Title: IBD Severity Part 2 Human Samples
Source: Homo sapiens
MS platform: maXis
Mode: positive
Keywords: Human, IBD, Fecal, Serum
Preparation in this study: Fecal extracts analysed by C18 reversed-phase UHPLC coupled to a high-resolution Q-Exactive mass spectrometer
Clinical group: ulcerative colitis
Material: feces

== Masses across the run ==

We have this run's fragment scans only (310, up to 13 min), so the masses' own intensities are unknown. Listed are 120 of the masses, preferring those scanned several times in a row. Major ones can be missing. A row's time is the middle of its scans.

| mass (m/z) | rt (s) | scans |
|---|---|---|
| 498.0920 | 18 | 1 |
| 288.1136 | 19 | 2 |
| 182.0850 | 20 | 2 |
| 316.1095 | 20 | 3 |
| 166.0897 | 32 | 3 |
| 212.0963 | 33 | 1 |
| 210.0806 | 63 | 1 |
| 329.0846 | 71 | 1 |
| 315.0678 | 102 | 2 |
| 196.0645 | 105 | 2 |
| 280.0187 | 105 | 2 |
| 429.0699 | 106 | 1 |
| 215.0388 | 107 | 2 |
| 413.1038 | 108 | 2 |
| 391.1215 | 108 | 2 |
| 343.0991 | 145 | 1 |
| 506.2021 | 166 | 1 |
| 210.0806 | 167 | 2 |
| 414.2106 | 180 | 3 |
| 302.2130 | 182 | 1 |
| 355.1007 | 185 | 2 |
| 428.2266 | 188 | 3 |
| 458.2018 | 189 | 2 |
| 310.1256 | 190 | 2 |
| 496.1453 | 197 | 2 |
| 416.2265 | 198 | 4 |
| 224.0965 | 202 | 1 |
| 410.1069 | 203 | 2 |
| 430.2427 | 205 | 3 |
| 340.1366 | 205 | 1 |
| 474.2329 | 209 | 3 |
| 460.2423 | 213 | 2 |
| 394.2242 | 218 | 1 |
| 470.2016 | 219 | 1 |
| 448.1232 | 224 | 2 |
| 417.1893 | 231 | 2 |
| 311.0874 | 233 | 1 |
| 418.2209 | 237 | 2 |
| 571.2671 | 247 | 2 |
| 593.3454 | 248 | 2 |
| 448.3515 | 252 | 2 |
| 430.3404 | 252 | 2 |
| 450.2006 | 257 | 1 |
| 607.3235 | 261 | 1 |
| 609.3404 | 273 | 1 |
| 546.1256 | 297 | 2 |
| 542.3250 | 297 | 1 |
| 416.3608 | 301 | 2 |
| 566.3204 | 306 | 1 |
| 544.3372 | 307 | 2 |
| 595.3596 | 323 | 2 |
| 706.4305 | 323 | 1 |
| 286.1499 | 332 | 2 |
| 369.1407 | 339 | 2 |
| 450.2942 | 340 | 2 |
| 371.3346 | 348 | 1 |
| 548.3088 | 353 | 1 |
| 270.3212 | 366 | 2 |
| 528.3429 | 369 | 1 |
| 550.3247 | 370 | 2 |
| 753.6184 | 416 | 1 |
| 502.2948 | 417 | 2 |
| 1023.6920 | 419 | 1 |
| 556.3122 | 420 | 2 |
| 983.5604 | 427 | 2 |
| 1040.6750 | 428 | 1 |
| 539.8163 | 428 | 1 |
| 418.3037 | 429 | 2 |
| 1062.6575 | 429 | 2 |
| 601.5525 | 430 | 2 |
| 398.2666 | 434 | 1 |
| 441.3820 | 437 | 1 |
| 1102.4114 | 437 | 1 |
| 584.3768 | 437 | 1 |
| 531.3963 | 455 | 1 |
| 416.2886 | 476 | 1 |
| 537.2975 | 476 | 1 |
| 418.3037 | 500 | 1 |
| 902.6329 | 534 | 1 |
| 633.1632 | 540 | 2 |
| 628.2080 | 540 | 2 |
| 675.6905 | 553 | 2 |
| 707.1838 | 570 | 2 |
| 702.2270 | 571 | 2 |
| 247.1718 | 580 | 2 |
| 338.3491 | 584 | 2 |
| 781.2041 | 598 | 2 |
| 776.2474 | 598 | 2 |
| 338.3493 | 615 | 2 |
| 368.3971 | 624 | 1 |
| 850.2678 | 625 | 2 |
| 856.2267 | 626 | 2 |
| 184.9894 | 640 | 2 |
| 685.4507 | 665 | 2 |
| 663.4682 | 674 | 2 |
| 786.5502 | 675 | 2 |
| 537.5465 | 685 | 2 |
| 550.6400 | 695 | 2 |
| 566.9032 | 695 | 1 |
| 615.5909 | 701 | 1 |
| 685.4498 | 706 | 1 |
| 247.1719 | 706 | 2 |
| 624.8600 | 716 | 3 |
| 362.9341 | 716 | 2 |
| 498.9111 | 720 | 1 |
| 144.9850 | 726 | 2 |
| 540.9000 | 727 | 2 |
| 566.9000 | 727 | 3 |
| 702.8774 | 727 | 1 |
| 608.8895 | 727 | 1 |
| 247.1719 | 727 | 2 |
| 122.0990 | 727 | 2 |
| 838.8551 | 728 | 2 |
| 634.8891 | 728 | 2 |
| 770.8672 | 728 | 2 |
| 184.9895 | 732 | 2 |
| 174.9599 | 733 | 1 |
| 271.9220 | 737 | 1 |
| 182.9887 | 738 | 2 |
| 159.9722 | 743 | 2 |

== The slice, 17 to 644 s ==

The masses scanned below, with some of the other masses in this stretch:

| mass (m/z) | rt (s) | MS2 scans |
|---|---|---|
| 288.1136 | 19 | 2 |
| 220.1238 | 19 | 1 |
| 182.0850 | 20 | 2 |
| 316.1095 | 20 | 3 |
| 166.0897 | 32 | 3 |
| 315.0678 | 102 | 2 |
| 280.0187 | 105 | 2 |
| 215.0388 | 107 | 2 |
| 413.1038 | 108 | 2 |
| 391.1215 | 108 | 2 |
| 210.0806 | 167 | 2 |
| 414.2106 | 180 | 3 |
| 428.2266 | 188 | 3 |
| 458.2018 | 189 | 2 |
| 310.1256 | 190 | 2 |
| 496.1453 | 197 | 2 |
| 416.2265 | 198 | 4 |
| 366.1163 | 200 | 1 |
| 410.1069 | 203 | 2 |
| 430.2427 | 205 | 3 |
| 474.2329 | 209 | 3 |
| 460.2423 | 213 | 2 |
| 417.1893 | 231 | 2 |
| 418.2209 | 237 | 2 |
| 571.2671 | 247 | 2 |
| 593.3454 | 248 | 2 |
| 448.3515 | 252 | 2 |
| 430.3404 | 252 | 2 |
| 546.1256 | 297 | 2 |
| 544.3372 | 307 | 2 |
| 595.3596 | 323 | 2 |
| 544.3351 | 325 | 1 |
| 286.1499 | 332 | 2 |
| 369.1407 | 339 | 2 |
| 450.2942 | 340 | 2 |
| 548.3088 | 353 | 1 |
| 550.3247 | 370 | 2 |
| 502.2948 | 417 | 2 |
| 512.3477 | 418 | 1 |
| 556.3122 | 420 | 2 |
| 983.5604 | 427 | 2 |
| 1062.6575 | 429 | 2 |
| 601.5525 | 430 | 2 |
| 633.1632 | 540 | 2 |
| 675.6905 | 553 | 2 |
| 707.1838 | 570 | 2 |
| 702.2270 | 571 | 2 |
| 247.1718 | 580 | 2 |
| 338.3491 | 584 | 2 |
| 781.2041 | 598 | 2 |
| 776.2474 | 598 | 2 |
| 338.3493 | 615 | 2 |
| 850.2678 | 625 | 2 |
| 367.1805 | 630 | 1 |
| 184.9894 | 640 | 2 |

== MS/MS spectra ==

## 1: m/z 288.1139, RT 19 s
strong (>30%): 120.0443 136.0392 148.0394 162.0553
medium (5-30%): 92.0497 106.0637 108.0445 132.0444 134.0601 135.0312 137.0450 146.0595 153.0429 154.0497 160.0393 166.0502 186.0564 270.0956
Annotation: Reads as calcium adduct ion (CaC11H22NO5+). (p = 0.56)

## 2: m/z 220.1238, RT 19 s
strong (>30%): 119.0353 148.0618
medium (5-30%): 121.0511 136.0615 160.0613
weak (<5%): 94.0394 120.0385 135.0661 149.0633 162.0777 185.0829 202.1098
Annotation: C10H14N5O+; most likely C10H13N5O as [M+H]+. No structure assigned. (p = 0.89). Class: Imidazopyrimidines.
Ranked candidates for C10H13N5O [M+H]+:
Zeatin, CC(=CCNc1nc[nH]c2ncnc1-2)CO, p=0.23
none of these, p=0.77
Peak assignments:
160.0613 C7H6N5+ loss of C3H8O
148.0618 C6H6N5+ loss of C4H8O
136.0615 C5H6N5+ loss of C5H8O
121.0511 C5H5N4+ loss of C5H9NO
119.0353 C5H3N4+

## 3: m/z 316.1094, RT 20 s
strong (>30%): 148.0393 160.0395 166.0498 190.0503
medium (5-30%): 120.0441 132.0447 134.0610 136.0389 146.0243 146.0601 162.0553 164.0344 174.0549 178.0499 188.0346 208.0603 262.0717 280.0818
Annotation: Reads as calcium adduct ion (CaC12H22NO6+). (p = 0.64)

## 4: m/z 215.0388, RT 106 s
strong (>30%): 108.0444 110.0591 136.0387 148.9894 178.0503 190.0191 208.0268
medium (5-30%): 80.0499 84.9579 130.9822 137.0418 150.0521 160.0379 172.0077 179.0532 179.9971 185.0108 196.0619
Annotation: Reads as calcium adduct ion (CaC8H14NOCl+). (p = 0.61)

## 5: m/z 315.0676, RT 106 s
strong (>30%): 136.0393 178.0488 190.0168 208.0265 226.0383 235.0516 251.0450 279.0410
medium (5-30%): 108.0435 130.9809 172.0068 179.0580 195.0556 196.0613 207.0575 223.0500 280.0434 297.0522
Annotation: Likely metal adduct ion. (p = 0.58)

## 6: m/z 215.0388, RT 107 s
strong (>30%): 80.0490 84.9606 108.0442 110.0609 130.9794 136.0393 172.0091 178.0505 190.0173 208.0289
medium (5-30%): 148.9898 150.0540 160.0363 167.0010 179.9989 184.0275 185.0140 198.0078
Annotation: Reads as calcium adduct ion (CaC8H14NOCl+). (p = 0.61)

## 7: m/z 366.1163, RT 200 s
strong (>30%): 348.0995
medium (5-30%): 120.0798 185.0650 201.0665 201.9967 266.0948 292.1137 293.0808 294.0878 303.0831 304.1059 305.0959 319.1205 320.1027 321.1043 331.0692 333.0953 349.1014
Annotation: [M+H]+ of C16H19N3O5S; a weak lead is Amoxicillin, CC1(C)SC2C(NC(=O)C(N)c3ccc(O)cc3)C(=O)N2C1C(=O)O or something close to it. This scan alone may not settle the call. (p = 0.69).
Ranked candidates for C16H19N3O5S [M+H]+:
Amoxicillin, CC1(C)SC2C(NC(=O)C(N)c3ccc(O)cc3)C(=O)N2C1C(=O)O, p=0.29
amoxicillin diketopiperazine, CC1(C)SC(C2NC(=O)C(c3ccc(O)cc3)NC2=O)NC1C(=O)O, p=0.04
CC1(C)SC2(N)C(C(=O)C(N)c3ccc(O)cc3)C(=O)N2C1C(=O)O, p=0.04
none of these, p=0.63
Peak assignments:
348.0995 C16H18N3O4S+ loss of H2O
331.0692 C16H15N2O4S+ loss of H2O + NH3
320.1027 C15H18N3O3S+ loss of CH2O2
305.0959 C15H17N2O3S+ loss of CH3NO2
293.0808 C15H17O4S+ loss of CH3N3O
292.1137 C15H18NO5+ loss of CH2N2S
266.0948 C12H16N3O2S+
120.0798 C8H10N+

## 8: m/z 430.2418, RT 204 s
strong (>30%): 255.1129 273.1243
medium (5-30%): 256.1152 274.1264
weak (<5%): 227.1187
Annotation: C23H32N3O5+; most likely C23H31N3O5 as [M+H]+. No structure assigned. (p = 0.73)

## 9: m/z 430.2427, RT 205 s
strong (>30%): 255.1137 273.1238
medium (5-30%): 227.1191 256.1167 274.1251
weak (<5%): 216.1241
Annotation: The ion is C21H36NO8+. This scan alone may not settle the call. Some main peaks are unassigned, so the spectrum may be mixed.

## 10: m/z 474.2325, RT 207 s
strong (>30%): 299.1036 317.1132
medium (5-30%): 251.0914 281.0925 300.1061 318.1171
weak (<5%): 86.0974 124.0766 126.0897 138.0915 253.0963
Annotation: Ion formula probably C24H32N3O7+. (p = 0.73).
Peak assignments:
251.0914 C13H15O5+
124.0766 C7H10NO+

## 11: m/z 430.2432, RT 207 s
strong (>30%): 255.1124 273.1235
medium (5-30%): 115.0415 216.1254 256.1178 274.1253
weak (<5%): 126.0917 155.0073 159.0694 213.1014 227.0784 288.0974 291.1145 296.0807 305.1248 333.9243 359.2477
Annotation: Ion formula probably C21H36NO8+. This scan alone may not settle the call. Some main peaks are unassigned, so the spectrum may be mixed.

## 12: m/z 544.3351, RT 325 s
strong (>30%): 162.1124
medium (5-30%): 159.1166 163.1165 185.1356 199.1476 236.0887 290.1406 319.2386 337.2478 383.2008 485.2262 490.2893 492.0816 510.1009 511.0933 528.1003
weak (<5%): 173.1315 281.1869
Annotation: C31H46NO7+; most likely C31H45NO7 as [M+H]+. No structure assigned. This scan alone may not settle the call. (p = 0.76).
Ranked candidates for C31H45NO7 [M+H]+:
CC(CCC(=O)Nc1ccc(O)c(C(=O)O)c1)C1CCC2C3C(O)CC4CC(O)CCC4(C)C3CC(O)C12C (in silico), p=0.13
none of these, p=0.87
Peak assignments:
490.2893 C31H40NO4+ loss of 3 H2O
383.2008 C20H31O7+
337.2478 C24H33O+
319.2386 C24H31+
236.0887 C12H14NO4+
199.1476 C15H19+
173.1315 C13H17+
162.1124 C7H16NO3+
159.1166 C12H15+

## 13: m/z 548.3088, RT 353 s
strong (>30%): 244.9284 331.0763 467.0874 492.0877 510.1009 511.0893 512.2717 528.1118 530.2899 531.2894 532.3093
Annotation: Ion formula probably C33H42NO6+. This scan alone may not settle the call.

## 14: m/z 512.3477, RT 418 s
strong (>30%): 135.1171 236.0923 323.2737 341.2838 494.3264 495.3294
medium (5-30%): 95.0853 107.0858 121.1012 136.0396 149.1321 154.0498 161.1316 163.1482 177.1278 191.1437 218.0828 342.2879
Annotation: Ion formula probably C25H46N5O6+. This spectrum alone may not be enough to confirm it. (p = 0.60).
Peak assignments:
494.3264 C25H44N5O5+ loss of H2O
191.1437 C13H19O+
177.1278 C12H17O+
163.1482 C12H19+
161.1316 C12H17+
154.0498 C7H8NO3+
149.1321 C11H17+
136.0396 C7H6NO2+
135.1171 C10H15+
121.1012 C9H13+
107.0858 C8H11+
95.0853 C7H11+

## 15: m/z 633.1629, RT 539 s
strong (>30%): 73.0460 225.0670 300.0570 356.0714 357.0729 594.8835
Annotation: Likely siloxane background ion. This scan alone may not settle the call. (p = 0.93)

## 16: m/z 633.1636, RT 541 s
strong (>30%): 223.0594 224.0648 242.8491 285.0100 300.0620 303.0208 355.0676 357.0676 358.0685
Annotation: Likely siloxane background ion. This scan alone may not settle the call. (p = 0.92)

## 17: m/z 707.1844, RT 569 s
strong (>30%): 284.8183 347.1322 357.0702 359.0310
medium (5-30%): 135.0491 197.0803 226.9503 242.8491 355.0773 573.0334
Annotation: The ion is C30H36NaO18+. This ion alone may not settle the call. (p = 0.92).
Peak assignments:
197.0803 C10H13O4+

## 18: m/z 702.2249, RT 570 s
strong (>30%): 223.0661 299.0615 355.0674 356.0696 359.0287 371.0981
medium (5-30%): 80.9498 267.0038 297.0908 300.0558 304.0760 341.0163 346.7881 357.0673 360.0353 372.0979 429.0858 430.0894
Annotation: Likely siloxane background ion. (p = 0.95)

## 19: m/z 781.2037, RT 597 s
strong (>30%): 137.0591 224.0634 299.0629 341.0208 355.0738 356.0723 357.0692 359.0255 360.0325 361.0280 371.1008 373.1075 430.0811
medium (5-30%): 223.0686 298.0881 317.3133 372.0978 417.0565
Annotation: Likely siloxane background ion. This scan alone may not settle the call. (p = 0.93)

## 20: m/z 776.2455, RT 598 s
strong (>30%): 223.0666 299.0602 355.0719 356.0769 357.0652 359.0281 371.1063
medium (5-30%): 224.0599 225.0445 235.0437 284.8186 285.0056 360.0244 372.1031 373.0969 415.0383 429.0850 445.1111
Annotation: Likely siloxane background ion. (p = 0.95)

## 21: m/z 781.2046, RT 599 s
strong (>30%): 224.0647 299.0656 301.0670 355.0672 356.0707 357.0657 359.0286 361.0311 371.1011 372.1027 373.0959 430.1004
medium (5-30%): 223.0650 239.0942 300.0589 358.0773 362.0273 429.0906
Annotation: Likely siloxane background ion. This scan alone may not settle the call. (p = 0.93)

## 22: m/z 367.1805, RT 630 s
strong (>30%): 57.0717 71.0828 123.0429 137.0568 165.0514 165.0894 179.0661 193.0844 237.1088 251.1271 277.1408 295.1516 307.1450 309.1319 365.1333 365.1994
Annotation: Ion formula probably C19H27O7+. This scan alone may not settle the call.

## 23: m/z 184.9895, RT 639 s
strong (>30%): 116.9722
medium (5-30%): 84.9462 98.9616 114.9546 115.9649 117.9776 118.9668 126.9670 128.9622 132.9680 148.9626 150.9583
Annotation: Likely inorganic or metal-containing ion. (p = 0.80)

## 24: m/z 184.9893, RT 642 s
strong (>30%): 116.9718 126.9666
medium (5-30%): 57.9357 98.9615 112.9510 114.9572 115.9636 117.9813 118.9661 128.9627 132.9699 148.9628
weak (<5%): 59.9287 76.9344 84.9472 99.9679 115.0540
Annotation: Likely inorganic or metal-containing ion. (p = 0.80)

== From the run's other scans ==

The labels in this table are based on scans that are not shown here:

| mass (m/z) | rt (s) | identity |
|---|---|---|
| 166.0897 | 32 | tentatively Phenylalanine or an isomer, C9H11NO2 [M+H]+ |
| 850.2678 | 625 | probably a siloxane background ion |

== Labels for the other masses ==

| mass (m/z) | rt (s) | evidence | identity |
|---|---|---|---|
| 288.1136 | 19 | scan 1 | probably a calcium adduct ion |
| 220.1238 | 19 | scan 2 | probably C10H13N5O [M+H]+ |
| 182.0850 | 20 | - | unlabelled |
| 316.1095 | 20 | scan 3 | probably a calcium adduct ion |
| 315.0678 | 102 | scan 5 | probably a metal adduct ion |
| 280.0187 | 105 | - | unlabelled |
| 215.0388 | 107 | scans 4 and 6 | probably a calcium adduct ion |
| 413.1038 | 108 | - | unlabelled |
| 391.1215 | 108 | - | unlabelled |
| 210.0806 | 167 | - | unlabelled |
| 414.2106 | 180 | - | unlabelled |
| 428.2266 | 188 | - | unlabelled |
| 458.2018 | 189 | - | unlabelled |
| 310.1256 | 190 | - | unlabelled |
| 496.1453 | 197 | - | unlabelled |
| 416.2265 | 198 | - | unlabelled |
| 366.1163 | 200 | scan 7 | tentatively Amoxicillin or an isomer, C16H19N3O5S [M+H]+ |
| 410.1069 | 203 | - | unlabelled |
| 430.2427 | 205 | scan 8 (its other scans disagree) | probably C23H31N3O5 [M+H]+ |
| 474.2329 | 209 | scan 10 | tentatively C24H32N3O7+ |
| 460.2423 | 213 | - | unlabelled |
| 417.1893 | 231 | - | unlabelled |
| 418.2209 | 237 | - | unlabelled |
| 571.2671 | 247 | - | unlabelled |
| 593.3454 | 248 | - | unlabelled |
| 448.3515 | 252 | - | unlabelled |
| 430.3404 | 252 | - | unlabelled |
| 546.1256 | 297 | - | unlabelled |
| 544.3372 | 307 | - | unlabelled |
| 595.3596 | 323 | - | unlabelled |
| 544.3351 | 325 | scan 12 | probably C31H45NO7 [M+H]+ |
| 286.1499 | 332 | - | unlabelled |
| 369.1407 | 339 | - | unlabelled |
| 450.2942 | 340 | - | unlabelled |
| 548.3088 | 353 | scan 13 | tentatively C33H42NO6+ |
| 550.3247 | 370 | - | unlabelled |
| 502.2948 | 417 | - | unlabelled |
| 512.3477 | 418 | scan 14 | tentatively C25H46N5O6+ |
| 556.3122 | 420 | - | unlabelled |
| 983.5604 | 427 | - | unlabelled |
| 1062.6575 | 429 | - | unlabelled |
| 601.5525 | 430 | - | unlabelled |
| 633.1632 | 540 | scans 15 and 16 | probably a siloxane background ion |
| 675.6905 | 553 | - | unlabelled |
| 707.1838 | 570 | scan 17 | probably C30H36NaO18+ |
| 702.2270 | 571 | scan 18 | probably a siloxane background ion |
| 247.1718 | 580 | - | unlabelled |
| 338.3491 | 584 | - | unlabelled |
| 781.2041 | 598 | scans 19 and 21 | probably a siloxane background ion |
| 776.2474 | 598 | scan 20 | probably a siloxane background ion |
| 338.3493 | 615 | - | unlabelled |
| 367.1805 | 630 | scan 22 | tentatively C19H27O7+ |
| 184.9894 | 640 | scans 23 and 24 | probably an inorganic or metal-containing ion |